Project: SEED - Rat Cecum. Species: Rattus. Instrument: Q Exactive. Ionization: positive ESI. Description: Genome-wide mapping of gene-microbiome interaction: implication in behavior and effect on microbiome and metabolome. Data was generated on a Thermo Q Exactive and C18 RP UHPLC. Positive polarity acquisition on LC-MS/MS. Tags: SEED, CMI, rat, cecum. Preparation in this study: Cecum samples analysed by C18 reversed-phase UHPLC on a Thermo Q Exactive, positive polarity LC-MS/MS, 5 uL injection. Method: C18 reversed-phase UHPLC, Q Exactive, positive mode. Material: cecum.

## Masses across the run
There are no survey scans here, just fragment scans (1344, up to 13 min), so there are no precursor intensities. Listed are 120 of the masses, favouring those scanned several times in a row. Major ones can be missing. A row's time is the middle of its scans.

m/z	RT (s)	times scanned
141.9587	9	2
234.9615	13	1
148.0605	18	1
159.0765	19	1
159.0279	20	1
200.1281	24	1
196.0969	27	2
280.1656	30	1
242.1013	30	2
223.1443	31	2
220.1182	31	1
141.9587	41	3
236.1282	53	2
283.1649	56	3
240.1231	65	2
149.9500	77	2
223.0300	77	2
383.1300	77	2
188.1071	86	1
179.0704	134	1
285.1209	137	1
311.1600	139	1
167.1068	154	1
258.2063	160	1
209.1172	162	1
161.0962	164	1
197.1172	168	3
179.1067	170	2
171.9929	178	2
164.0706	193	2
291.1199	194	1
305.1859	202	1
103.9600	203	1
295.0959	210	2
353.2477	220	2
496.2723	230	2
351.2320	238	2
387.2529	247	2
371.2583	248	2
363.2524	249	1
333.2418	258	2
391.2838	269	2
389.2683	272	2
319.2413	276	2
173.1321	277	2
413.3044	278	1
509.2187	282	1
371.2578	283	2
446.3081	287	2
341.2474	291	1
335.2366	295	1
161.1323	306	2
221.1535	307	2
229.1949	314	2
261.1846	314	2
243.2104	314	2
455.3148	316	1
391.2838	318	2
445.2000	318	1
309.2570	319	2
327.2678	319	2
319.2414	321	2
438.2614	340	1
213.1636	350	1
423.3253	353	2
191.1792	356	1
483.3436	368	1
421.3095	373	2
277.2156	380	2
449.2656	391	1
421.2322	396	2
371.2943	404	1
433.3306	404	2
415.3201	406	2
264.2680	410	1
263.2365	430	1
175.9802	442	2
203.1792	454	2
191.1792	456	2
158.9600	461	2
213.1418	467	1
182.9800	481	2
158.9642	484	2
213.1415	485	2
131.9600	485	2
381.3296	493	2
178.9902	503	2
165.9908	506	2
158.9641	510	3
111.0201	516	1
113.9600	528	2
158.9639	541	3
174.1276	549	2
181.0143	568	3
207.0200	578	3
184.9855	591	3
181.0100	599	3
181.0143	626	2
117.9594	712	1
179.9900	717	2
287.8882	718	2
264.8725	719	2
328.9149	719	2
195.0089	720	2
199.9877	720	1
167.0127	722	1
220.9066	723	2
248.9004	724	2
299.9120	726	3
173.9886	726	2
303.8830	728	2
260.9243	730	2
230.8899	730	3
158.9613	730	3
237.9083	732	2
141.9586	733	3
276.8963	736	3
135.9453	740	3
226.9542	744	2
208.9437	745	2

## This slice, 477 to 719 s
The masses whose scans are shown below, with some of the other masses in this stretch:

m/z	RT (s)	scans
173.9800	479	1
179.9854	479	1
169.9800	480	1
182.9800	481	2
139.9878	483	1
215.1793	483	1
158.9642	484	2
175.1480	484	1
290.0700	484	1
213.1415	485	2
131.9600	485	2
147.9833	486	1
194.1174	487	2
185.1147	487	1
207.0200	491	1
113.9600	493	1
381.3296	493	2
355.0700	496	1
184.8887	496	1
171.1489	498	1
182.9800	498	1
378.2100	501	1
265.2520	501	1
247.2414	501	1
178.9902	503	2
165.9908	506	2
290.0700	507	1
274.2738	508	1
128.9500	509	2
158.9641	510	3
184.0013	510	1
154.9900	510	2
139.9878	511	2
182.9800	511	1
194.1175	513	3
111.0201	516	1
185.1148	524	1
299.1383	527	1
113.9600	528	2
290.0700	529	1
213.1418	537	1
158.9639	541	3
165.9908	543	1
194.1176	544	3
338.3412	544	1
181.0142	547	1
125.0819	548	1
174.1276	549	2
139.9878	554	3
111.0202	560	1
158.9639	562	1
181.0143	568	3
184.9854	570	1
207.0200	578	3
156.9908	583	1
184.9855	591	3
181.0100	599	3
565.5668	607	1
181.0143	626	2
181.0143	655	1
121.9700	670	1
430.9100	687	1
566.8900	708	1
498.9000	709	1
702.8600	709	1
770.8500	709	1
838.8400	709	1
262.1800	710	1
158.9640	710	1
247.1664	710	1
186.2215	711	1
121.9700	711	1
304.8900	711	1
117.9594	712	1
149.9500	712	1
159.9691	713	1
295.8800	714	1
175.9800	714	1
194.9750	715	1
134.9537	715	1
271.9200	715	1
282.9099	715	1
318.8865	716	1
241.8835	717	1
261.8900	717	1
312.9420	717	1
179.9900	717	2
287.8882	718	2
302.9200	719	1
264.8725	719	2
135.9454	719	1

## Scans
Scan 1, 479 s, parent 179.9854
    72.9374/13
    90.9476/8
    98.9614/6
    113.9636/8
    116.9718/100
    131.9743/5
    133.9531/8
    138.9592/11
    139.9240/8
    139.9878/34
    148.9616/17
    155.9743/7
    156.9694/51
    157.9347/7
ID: Likely iron adduct ion: FeC5H6N3O+.

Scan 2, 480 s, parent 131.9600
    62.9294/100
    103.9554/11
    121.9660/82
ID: Likely inorganic or metal-containing ion.

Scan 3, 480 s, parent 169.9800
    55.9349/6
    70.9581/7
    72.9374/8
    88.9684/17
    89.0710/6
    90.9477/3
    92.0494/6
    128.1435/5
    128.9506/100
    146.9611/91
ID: Likely inorganic or metal-containing ion.

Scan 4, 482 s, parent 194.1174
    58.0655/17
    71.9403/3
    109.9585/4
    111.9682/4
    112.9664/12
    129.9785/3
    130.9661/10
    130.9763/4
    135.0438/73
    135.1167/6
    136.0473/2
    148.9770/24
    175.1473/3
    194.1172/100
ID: Ion C11H16NO2+, likely [M]+ of C11H16NO2; structure open.
Peaks: 58.0655 = C3H8N+; 135.0438 = C8H7O2+ loss of C3H9N; 135.1167 = C10H15+ loss of CHNO2; 194.1172 = C11H16NO2+ precursor
Possible structures for C11H16NO2 [M]+ (probability): (4-carboxyphenyl)methyl-trimethylazanium, C[N+](C)(C)Cc1ccc(C(=O)O)cc1 0.53; none of these 0.47

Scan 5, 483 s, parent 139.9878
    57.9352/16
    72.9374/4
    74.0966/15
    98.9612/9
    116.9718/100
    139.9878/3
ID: Likely inorganic or metal-containing ion. A better scan would help confirm this.

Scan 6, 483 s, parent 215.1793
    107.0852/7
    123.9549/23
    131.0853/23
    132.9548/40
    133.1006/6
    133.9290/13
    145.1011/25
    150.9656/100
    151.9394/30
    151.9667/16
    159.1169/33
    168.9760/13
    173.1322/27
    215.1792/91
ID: Best ion formula, uncertain: C16H23+. A better scan would help confirm this. Much of the strong signal is not assigned to this ion.

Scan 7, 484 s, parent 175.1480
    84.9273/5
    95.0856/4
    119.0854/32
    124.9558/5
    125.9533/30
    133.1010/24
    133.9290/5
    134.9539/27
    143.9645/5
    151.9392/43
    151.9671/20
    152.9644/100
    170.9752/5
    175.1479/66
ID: Best ion formula, uncertain: C13H19+. Much of the strong signal is not assigned to this ion.

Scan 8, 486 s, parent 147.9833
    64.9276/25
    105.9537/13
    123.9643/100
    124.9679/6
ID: Likely inorganic or metal-containing ion.

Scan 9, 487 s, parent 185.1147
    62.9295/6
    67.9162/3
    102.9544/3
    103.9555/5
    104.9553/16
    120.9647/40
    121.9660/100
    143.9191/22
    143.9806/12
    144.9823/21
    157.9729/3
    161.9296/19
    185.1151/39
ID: Likely inorganic or metal-containing ion.

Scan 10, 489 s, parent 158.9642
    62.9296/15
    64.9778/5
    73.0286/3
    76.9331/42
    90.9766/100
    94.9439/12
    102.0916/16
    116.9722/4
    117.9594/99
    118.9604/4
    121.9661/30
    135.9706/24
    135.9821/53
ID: Likely salt cluster ion.

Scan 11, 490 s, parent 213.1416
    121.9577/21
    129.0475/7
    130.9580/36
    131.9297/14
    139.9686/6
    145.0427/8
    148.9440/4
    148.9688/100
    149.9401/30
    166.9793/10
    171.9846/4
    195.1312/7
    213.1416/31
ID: Likely inorganic or metal-containing ion.

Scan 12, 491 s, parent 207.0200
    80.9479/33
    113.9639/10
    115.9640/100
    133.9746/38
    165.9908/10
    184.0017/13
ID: Likely inorganic or metal-containing ion.

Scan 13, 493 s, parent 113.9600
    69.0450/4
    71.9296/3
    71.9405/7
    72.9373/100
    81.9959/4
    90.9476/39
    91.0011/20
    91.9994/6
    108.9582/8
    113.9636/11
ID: Likely inorganic or metal-containing ion.

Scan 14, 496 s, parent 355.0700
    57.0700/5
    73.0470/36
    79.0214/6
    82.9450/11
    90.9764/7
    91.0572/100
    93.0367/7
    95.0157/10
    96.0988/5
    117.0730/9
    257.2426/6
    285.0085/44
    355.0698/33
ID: Likely siloxane background ion.

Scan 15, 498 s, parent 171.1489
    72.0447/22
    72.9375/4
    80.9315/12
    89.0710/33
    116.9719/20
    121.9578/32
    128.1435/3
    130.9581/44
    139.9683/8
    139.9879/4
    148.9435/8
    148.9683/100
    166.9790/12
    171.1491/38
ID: Ion C9H19N2O+, likely [M+H]+ of C9H18N2O; structure open. Much of the strong signal is not assigned to this ion.

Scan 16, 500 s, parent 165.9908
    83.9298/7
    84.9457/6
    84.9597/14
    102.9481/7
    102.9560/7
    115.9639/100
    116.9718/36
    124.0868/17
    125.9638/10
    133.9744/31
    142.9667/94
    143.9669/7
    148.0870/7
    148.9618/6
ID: Likely inorganic or metal-containing ion.

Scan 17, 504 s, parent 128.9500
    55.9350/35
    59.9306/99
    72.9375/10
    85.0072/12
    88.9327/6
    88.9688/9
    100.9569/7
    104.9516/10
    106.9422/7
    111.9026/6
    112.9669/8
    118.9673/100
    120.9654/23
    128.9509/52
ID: Likely inorganic or metal-containing ion.

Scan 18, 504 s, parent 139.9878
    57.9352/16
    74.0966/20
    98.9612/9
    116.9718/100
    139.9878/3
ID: Likely inorganic or metal-containing ion. A better scan would help confirm this.

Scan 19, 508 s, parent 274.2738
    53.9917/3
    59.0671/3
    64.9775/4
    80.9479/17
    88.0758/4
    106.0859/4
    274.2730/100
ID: Ion formula C16H36NO2+; adduct and structure open.

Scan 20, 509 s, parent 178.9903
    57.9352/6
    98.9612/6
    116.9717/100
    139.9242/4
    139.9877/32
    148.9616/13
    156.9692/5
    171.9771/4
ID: Likely inorganic or metal-containing ion.

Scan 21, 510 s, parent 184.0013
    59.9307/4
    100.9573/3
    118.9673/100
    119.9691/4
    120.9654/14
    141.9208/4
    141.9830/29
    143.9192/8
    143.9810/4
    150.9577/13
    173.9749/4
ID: Likely inorganic or metal-containing ion.

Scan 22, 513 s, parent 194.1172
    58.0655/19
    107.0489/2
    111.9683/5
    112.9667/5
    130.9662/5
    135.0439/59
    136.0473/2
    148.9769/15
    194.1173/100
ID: Ion C11H16NO2+, likely [M]+ of C11H16NO2; structure open.
Peaks: 58.0655 = C3H8N+; 135.0439 = C8H7O2+ loss of C3H9N; 194.1173 = C11H16NO2+ precursor
Possible structures for C11H16NO2 [M]+ (probability): (4-carboxyphenyl)methyl-trimethylazanium, C[N+](C)(C)Cc1ccc(C(=O)O)cc1 0.53; none of these 0.47

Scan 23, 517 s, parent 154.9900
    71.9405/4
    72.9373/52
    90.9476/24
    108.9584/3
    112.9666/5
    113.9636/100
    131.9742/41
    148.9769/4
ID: Likely inorganic or metal-containing ion.

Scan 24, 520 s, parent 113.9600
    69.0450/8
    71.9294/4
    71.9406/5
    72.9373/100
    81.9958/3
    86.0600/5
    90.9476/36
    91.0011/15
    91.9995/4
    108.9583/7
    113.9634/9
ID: Likely inorganic or metal-containing ion.

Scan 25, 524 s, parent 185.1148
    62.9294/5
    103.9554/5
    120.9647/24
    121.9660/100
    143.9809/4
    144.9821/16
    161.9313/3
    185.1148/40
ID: Likely inorganic or metal-containing ion.

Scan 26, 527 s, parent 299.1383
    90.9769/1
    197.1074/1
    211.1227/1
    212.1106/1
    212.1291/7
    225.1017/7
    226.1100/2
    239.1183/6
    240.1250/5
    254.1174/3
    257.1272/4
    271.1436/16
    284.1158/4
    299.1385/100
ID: Ion C17H19N2O3+, likely [M+H]+ of C17H18N2O3; structure open. A better scan would help confirm this.
Peaks: 197.1074 = C13H13N2+; 211.1227 = C14H15N2+ loss of C3H4O3; 225.1017 = C14H13N2O+ loss of C3H6O2; 226.1100 = C14H14N2O+•; 239.1183 = C15H15N2O+ loss of C2H4O2; 240.1250 = C15H16N2O+•; 254.1174 = C16H16NO2+ loss of CH3NO; 271.1436 = C16H19N2O2+ loss of CO; 284.1158 = C16H16N2O3+•; 299.1385 = C17H19N2O3+ precursor
Possible structures for C17H18N2O3 [M+H]+ (probability): COC(=O)C1CCC2CCC(c3ccc(C#N)cc3)C(=O)N21 0.05; methyl 1-(8-formylquinolin-6-yl)piperidine-2-carboxylate, COC(=O)C1CCCCN1c1cc(C=O)c2ncccc2c1 0.03; COC(=O)Cc1ccc(-n2nc(C)c3c2CCCC3=O)cc1 0.03; none of these 0.89

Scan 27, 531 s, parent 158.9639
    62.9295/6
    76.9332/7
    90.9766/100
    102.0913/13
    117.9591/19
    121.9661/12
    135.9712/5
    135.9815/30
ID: Likely salt cluster ion.

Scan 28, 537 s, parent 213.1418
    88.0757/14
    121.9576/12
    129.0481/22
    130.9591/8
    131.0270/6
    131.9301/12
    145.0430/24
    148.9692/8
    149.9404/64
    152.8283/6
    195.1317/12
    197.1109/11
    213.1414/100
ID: Likely inorganic or metal-containing ion. A better scan would help confirm this.

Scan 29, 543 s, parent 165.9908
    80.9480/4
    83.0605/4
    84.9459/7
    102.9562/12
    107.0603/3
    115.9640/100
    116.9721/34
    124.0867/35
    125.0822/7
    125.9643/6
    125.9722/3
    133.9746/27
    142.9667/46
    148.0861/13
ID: Unknown.

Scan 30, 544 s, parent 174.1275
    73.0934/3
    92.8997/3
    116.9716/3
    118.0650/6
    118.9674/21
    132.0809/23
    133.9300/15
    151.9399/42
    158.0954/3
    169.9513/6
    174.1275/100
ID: Ion formula C12H16N+; adduct and structure open. A better scan would help confirm this.

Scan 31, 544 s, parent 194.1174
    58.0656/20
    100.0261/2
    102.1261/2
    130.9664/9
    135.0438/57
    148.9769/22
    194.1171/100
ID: Ion C11H16NO2+, likely [M]+ of C11H16NO2; structure open.
Peaks: 58.0656 = C3H8N+; 135.0438 = C8H7O2+ loss of C3H9N; 194.1171 = C11H16NO2+ precursor
Possible structures for C11H16NO2 [M]+ (probability): (3-carboxyphenyl)methyl-trimethylazanium, C[N+](C)(C)Cc1cccc(C(=O)O)c1 0.42; (4-carboxyphenyl)methyl-trimethylazanium, C[N+](C)(C)Cc1ccc(C(=O)O)cc1 0.18; none of these 0.40

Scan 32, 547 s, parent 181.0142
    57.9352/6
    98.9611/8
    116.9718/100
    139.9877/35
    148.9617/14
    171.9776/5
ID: Likely inorganic or metal-containing ion.

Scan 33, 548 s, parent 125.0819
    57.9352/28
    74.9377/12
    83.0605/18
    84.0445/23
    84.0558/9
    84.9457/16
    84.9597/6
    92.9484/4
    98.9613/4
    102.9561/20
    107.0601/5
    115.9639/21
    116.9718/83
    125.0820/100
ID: Best ion formula, uncertain: C5H9N4+.

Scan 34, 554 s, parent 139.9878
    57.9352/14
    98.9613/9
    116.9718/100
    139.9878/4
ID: Likely inorganic or metal-containing ion.

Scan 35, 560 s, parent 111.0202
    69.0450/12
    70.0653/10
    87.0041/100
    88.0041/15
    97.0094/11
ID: Not annotated.

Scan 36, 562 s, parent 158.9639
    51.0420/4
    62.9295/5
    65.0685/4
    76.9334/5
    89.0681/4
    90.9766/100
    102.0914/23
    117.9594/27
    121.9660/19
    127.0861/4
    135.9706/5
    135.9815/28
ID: Likely salt cluster ion.

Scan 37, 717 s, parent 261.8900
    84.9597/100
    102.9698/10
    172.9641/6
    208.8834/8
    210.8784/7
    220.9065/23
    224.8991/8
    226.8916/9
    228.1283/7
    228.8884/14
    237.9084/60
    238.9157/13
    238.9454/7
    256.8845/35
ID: Likely inorganic or metal-containing ion.

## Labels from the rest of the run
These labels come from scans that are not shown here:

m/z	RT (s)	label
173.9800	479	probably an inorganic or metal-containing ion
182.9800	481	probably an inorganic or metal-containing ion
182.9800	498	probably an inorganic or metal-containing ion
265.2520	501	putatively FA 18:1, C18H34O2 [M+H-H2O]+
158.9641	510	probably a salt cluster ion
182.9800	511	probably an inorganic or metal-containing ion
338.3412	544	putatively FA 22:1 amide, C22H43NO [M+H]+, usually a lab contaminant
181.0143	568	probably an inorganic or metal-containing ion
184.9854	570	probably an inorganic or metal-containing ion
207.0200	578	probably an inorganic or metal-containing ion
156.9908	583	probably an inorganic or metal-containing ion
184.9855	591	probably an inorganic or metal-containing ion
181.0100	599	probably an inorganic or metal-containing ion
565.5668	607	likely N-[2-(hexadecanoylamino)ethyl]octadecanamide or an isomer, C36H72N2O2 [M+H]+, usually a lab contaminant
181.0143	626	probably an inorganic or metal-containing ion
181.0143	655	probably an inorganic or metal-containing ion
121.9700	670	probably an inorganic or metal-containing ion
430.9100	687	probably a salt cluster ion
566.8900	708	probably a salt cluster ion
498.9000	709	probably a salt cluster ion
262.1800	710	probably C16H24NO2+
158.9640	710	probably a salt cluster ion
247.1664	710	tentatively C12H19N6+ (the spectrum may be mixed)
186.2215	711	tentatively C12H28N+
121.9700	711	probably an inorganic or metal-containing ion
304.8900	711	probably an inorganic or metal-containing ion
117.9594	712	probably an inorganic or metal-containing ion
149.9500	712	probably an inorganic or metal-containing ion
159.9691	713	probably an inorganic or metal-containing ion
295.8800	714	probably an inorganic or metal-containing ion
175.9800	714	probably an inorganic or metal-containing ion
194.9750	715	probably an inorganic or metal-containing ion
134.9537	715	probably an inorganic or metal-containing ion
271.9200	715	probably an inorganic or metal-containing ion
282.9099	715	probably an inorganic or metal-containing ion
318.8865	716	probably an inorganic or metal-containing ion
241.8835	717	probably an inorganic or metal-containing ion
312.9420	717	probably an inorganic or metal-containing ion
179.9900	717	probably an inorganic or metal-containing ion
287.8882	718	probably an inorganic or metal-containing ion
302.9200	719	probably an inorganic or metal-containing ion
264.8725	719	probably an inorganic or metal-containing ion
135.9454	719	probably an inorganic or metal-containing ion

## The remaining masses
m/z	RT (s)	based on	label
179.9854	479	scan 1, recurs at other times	probably an iron adduct ion (perhaps background, or a peak's tail)
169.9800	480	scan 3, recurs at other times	probably an inorganic or metal-containing ion (perhaps background, or a peak's tail)
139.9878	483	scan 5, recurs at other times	probably an inorganic or metal-containing ion (perhaps background, or a peak's tail)
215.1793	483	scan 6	tentatively C16H23+ (the spectrum may be mixed)
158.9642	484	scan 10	probably a salt cluster ion
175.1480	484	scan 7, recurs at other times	tentatively C13H19+ (the spectrum may be mixed) (perhaps background, or a peak's tail)
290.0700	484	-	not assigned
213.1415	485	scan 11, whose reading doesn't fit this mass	not assigned
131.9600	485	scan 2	probably an inorganic or metal-containing ion
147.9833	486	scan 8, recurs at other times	probably an inorganic or metal-containing ion (perhaps background, or a peak's tail)
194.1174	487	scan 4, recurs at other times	probably C11H16NO2 [M]+ (perhaps background, or a peak's tail)
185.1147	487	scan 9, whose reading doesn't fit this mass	not assigned
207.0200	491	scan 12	probably an inorganic or metal-containing ion
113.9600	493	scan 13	probably an inorganic or metal-containing ion
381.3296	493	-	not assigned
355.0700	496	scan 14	probably a siloxane background ion
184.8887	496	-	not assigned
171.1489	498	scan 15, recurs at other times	probably C9H18N2O [M+H]+ (the spectrum may be mixed) (perhaps background, or a peak's tail)
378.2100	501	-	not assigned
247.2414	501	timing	probably [M+H-2H2O]+ of the molecule that gives 265.2520 (putatively FA 18:1)
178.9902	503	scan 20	probably an inorganic or metal-containing ion
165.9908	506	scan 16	probably an inorganic or metal-containing ion
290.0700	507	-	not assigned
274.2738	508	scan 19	probably C16H36NO2+
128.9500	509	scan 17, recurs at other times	probably an inorganic or metal-containing ion (perhaps background, or a peak's tail)
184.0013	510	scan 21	probably an inorganic or metal-containing ion
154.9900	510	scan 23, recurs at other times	probably an inorganic or metal-containing ion (perhaps background, or a peak's tail)
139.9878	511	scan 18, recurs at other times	probably an inorganic or metal-containing ion (perhaps background, or a peak's tail)
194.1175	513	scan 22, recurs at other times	probably C11H16NO2 [M]+ (perhaps background, or a peak's tail)
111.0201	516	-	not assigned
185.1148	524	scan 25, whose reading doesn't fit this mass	not assigned
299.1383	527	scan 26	probably C17H18N2O3 [M+H]+
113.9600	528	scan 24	probably an inorganic or metal-containing ion
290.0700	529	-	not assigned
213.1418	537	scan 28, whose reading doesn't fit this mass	not assigned
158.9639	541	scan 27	probably a salt cluster ion
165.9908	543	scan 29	not assigned
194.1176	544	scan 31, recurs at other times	probably C11H16NO2 [M]+ (perhaps background, or a peak's tail)
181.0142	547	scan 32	probably an inorganic or metal-containing ion
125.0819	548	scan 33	tentatively C5H9N4+
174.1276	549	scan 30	probably C12H16N+
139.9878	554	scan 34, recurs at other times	probably an inorganic or metal-containing ion (perhaps background, or a peak's tail)
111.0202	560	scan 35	not assigned
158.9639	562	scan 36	probably a salt cluster ion
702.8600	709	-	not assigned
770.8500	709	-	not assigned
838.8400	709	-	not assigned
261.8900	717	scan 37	probably an inorganic or metal-containing ion

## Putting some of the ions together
- At 501 s, 2 masses probably come from one molecule, putatively FA 18:1 (C18H34O2): 265.2520 [M+H-H2O]+ and 247.2414 [M+H-2H2O]+.